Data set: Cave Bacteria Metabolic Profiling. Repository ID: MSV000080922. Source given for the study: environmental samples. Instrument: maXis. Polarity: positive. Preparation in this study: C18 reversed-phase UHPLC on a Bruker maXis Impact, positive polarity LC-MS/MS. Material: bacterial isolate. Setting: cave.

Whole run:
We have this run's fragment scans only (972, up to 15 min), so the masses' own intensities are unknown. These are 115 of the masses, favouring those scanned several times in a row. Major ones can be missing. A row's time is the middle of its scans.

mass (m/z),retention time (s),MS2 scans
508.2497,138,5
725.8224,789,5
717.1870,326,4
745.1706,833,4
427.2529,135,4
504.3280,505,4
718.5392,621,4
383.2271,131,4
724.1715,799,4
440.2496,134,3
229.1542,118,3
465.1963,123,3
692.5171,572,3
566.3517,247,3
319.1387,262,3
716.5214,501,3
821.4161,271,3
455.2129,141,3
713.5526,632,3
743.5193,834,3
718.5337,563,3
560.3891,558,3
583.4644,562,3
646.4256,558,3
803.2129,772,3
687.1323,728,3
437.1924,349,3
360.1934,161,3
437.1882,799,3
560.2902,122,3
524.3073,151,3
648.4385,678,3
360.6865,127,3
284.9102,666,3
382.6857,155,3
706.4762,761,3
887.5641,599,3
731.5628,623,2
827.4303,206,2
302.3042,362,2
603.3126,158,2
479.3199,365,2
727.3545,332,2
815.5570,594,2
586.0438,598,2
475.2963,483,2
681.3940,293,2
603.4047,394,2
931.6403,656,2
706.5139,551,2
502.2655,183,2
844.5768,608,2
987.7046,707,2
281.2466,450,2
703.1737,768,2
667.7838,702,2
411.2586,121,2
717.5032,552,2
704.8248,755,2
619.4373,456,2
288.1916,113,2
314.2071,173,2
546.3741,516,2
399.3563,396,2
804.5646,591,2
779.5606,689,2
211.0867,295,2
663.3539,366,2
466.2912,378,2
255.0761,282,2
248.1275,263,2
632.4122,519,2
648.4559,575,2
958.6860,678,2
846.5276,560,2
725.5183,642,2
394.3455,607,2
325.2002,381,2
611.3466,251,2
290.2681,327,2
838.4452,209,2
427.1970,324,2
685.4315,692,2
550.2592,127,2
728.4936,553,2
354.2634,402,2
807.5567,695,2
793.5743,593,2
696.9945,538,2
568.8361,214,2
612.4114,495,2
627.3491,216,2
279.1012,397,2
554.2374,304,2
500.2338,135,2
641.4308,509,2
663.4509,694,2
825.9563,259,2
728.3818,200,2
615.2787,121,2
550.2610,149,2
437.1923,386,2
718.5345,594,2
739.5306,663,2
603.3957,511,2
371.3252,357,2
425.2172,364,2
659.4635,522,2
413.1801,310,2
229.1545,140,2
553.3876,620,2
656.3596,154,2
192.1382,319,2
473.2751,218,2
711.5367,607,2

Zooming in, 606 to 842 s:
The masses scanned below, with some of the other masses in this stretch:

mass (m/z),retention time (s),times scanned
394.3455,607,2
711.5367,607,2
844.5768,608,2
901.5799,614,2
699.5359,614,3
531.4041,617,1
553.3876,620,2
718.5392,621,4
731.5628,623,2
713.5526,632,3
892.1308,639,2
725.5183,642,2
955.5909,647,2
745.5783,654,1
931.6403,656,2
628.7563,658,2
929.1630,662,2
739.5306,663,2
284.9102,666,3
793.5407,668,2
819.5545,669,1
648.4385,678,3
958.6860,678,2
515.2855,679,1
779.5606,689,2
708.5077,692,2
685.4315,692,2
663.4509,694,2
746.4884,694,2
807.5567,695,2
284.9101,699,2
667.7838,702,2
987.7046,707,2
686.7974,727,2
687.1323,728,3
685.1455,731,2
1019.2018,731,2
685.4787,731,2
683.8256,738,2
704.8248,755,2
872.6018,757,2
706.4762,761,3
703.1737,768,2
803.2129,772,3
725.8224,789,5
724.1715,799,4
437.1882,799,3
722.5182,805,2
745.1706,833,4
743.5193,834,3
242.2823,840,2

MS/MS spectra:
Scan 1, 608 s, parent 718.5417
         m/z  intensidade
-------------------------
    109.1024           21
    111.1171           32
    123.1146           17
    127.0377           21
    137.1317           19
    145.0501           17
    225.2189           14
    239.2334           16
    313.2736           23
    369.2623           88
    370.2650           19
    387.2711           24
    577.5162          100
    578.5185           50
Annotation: phosphatidylethanolamine; PE 34:1; C39H76NO8P; [M+H]+.
Annotated peaks: 109.1024 C8H13+ | 111.1171 C8H15+ | 127.0377 C6H7O3+ | 137.1317 C10H17+ | 145.0501 C6H9O4+ | 225.2189 C15H29O+ | 313.2736 C19H37O3+ | 577.5162 C37H69O4+ loss of C2H8NO4P | 578.5185 C36H68NO4+ loss of C3H9O4P

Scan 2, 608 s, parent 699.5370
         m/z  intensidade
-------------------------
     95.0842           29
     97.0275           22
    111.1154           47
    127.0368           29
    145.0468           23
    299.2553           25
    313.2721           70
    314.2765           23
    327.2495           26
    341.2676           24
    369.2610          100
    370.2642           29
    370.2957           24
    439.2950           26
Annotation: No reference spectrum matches. No confident formula. By mass alone: 111.1154 C8H15+.

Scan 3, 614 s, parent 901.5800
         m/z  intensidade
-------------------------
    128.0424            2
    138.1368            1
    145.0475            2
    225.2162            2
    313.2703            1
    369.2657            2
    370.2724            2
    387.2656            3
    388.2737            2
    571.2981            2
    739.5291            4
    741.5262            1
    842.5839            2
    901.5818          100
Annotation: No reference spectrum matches. No confident formula. Precursor loses C6H10O5 to 739.5291.

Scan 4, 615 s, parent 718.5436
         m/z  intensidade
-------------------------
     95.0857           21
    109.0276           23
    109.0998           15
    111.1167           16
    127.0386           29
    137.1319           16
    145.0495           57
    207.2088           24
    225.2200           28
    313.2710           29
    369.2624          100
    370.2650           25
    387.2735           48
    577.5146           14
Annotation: Best ion formula, uncertain: C39H77NO8P+. This scan alone may not settle the call.
Annotated peaks: 95.0857 C7H11+ | 109.0276 C6H5O2+ | 109.0998 C8H13+ | 111.1167 C8H15+ | 127.0386 C6H7O3+ | 137.1319 C10H17+ | 145.0495 C6H9O4+ | 207.2088 C15H27+ | 225.2200 C15H29O+ | 313.2710 C19H37O3+

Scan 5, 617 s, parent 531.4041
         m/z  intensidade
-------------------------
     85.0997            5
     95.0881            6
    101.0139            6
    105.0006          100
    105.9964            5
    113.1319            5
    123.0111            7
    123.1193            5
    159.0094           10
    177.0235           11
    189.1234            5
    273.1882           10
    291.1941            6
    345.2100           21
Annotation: C30H58O5S, [M+H]+: CCCCCCCCCCCCOC(=O)CCSCCC(=O)OCCCCCCC(O)CCCCC or an isomer (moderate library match). The spectrum does not place double bonds or branches. (Organic acids and derivatives > Carboxylic acids and derivatives).
Annotated peaks: 85.0997 C6H13+ | 105.0006 C3H5O2S+ | 113.1319 C8H17+ | 123.0111 C3H7O3S+ | 177.0235 C6H9O4S+ | 291.1941 C18H27O3+ | 345.2100 C18H33O4S+ loss of C12H26O

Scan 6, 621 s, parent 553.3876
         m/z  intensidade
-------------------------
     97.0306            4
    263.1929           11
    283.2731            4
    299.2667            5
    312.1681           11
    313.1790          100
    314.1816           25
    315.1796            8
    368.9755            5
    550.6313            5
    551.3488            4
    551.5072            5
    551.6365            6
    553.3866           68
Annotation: Elutes with scan 5, and the two masses fit one molecule, C30H58O5S, as [M+H]+ there and [M+Na]+ here. Going by this scan only: Tentatively vitamin e succinate, Cc1c(C)c2c(c(C)c1OC(=O)CCC(=O)O)CCC(C)(CCCC(C)CCCC(C)CCCC(C)C)O2 or a related isomer (C33H54O5, [M+Na]+). This scan alone may not settle the call.

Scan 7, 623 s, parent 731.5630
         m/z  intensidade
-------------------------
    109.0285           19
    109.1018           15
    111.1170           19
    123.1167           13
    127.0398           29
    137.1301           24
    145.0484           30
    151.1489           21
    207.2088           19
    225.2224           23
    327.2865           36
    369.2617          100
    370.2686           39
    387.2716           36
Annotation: Best ion formula, uncertain: C41H79O10+.
Annotated peaks: 109.0285 C6H5O2+ | 109.1018 C8H13+ | 111.1170 C8H15+ | 123.1167 C9H15+ | 127.0398 C6H7O3+ | 145.0484 C6H9O4+ | 151.1489 C11H19+ | 207.2088 C15H27+ | 225.2224 C15H29O+ | 327.2865 C20H39O3+

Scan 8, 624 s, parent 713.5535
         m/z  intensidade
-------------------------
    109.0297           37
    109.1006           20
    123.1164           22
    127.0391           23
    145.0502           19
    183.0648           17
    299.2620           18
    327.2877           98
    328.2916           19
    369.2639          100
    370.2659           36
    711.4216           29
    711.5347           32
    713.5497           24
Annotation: Best ion formula, uncertain: C41H77O9+. Another ion of the same compound would help confirm this.
Annotated peaks: 109.0297 C6H5O2+ | 109.1006 C8H13+ | 123.1164 C9H15+ | 127.0391 C6H7O3+ | 145.0502 C6H9O4+ | 183.0648 C9H11O4+ | 327.2877 C20H39O3+ | 369.2639 C21H37O5+ | 713.5497 precursor

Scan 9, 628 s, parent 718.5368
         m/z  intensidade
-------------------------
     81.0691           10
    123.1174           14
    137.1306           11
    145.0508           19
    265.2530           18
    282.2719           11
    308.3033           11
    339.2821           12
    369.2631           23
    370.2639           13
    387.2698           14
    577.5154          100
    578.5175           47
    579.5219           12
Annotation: [M+H]+ of PE 34:1, C39H76NO8P (rule-based lipid annotation).
Annotated peaks: 81.0691 C6H9+ | 123.1174 C9H15+ | 145.0508 C6H9O4+ | 265.2530 C18H33O+ | 369.2631 C21H37O5+ | 577.5154 C37H69O4+ loss of C2H8NO4P

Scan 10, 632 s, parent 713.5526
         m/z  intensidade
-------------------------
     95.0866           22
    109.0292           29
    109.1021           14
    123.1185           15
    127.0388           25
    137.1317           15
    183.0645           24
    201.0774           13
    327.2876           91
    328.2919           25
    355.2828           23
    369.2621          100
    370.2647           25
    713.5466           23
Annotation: Best ion formula, uncertain: C41H77O9+. Another ion of the same compound would help confirm this.
Annotated peaks: 95.0866 C7H11+ | 109.0292 C6H5O2+ | 109.1021 C8H13+ | 123.1185 C9H15+ | 127.0388 C6H7O3+ | 137.1317 C10H17+ | 183.0645 C9H11O4+ | 201.0774 C9H13O5+ | 327.2876 C20H39O3+ | 355.2828 C21H39O4+

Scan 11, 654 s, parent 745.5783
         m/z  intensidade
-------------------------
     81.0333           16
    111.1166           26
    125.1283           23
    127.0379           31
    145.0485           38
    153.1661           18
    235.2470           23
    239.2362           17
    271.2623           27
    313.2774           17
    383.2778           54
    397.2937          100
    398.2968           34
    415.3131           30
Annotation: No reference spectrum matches. No confident formula. By mass alone: 111.1166 C8H15+.

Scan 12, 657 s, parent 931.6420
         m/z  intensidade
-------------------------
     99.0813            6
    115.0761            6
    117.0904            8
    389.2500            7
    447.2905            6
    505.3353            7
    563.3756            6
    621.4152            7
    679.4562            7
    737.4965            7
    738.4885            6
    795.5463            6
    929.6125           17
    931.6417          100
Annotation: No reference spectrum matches. No confident formula.

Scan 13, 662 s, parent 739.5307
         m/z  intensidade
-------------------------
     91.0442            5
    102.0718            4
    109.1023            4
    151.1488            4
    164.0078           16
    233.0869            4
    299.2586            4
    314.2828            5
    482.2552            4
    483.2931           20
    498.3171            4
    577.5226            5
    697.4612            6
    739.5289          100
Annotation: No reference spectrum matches. No confident formula. By mass alone: 151.1488 C11H19+, 109.1023 C8H13+.

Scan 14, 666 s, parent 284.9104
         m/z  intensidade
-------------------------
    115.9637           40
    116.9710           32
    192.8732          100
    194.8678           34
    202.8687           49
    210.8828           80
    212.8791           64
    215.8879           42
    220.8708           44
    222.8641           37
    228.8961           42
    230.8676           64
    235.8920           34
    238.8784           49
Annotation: Reads as inorganic or metal-containing ion.

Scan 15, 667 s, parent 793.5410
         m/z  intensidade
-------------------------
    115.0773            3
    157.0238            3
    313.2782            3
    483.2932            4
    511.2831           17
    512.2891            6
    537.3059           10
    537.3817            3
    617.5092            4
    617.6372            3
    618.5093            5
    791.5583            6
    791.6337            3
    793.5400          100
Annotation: Best ion formula, uncertain: C43H78NaO11+. This scan alone may not settle the call.
Annotated peaks: 115.0773 C6H11O2+ | 511.2831 C25H44NaO9+ | 537.3059 C27H46NaO9+ | 617.5092 C37H70NaO5+ loss of C6H8O6 | 793.5400 precursor

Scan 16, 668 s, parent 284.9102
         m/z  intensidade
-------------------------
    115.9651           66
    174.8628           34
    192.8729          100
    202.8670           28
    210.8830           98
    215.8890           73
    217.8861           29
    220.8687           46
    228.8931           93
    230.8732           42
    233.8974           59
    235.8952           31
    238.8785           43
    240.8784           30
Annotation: Reads as inorganic or metal-containing ion. This scan alone may not settle the call.

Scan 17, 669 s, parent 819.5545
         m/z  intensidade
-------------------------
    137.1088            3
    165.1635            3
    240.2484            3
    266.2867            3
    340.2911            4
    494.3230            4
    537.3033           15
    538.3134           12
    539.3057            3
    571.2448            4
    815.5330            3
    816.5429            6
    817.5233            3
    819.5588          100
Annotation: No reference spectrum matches. No confident formula. By mass alone: 137.1088 C8H13N2+.

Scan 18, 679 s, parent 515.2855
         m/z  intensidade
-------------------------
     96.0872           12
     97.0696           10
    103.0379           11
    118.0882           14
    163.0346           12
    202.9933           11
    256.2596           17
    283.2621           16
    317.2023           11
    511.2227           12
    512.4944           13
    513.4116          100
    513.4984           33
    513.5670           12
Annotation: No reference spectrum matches. No confident formula. By mass alone: 118.0882 C5H12NO2+, 103.0379 C4H7O3+.

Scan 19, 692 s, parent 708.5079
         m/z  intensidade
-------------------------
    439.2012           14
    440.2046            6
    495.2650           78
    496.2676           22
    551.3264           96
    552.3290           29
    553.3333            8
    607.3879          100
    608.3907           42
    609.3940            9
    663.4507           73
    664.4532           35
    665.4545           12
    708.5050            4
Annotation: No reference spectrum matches. Ranked ion formulas (unconfirmed): C40H70NO9+, score 0.10. Precursor loses C2H7N to 663.4507.

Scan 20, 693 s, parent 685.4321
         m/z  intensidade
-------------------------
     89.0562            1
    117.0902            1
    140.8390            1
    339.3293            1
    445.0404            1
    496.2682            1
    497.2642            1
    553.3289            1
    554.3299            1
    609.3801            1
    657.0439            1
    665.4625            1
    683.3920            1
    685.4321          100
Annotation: Best ion formula, uncertain: C42H63NaO4P+. Another ion of the same compound would help confirm this.

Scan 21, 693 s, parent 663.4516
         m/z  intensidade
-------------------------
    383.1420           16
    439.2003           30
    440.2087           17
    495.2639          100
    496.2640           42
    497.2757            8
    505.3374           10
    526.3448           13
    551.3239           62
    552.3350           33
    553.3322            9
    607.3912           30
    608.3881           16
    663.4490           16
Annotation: Likely Tris(2,4-di-tert-butylphenyl)phosphate, CC(C)(C)c1ccc(OP(=O)(Oc2ccc(C(C)(C)C)cc2C(C)(C)C)Oc2ccc(C(C)(C)C)cc2C(C)(C)C)c(C(C)(C)C)c1 (C42H63O4P, [M+H]+). Class: Organic phosphoric acids and derivatives.
Annotated peaks: 383.1420 C22H24O4P+ | 439.2003 C26H32O4P+ | 495.2639 C30H40O4P+ loss of C12H24 | 551.3239 C34H48O4P+ loss of C8H16 | 607.3912 C38H56O4P+ loss of C4H8 | 663.4490 precursor
Ranked candidates for C42H63O4P [M+H]+: Tris(2,4-di-tert-butylphenyl)phosphate, CC(C)(C)c1ccc(OP(=O)(Oc2ccc(C(C)(C)C)cc2C(C)(C)C)Oc2ccc(C(C)(C)C)cc2C(C)(C)C)c(C(C)(C)C)c1 (81%) | none of these (19%)

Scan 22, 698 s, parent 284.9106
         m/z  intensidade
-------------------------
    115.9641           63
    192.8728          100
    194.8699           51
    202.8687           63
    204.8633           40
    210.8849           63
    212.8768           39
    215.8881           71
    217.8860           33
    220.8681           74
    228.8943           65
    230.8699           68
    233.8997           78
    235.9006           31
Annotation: Reads as inorganic or metal-containing ion.

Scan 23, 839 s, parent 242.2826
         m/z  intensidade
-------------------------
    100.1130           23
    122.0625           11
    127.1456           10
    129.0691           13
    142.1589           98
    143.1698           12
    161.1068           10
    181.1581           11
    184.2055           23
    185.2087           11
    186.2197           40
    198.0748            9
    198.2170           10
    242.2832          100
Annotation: Tentatively Tetrabutylammonium, CCCC[N+](CCCC)(CCCC)CCCC (C16H36N, [M]+). Class: Organonitrogen compounds.
Annotated peaks: 100.1130 C6H14N+ loss of C10H22 | 142.1589 C9H20N+ loss of C7H16 | 184.2055 C12H26N+ loss of C4H10 | 186.2197 C12H28N+ loss of C4H8 | 242.2832 precursor
Ranked candidates for C16H36N [M]+: Tetrabutylammonium, CCCC[N+](CCCC)(CCCC)CCCC (61%) | tributyl(2-methylpropyl)azanium, CCCC[N+](CCCC)(CCCC)CC(C)C (3%) | none of these (36%)

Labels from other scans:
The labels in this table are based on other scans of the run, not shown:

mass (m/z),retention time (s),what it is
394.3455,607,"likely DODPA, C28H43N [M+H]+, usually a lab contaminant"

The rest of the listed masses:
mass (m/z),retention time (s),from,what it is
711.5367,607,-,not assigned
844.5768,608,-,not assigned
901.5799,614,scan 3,not assigned
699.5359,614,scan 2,not assigned
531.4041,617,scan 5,"tentatively CCCCCCCCCCCCOC(=O)CCSCCC(=O)OCCCCCCC(O)CCCCC or an isomer, C30H58O5S [M+H]+, usually a lab contaminant"
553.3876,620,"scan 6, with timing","tentatively vitamin e succinate or an isomer, C33H54O5 [M+Na]+, though it may just be [M+Na]+ of the molecule that gives 531.4041 (tentatively CCCCCCCCCCCCOC(=O)CCSCCC(=O)OCCCCCCC(O)CCCCC or an isomer), usually a lab contaminant"
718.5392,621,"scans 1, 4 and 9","PE 34:1, C39H76NO8P [M+H]+"
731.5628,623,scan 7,tentatively C41H79O10+
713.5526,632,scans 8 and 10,tentatively C41H77O9+
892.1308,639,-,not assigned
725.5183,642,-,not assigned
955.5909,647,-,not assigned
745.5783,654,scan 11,not assigned
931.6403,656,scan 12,not assigned
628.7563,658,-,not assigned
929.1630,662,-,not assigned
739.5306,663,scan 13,not assigned
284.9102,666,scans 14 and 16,probably an inorganic or metal-containing ion
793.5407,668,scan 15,tentatively C43H78NaO11+
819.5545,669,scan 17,not assigned
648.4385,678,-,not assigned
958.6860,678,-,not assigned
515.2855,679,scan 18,not assigned
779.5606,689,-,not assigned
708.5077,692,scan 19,not assigned
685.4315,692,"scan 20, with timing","probably [M+Na]+ of the molecule that gives 663.4509 (likely Tris(2,4-di-tert-butylphenyl)phosphate), usually a lab contaminant"
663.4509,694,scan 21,"likely Tris(2,4-di-tert-butylphenyl)phosphate, C42H63O4P [M+H]+, usually a lab contaminant"
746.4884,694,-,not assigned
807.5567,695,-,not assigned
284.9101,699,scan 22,probably an inorganic or metal-containing ion
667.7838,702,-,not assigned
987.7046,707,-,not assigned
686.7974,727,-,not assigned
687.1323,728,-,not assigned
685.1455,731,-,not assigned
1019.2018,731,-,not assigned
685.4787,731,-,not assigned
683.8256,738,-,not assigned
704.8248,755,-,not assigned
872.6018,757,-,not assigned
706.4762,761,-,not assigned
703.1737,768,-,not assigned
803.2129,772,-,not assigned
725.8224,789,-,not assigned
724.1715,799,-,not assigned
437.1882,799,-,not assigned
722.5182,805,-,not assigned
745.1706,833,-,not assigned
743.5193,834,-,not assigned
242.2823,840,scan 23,"tentatively Tetrabutylammonium, C16H36N [M]+, usually a lab contaminant"

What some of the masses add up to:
- At 694 s, 2 masses probably come from one molecule, likely Tris(2,4-di-tert-butylphenyl)phosphate (C42H63O4P), usually a lab contaminant: 663.4509 [M+H]+ and 685.4315 [M+Na]+.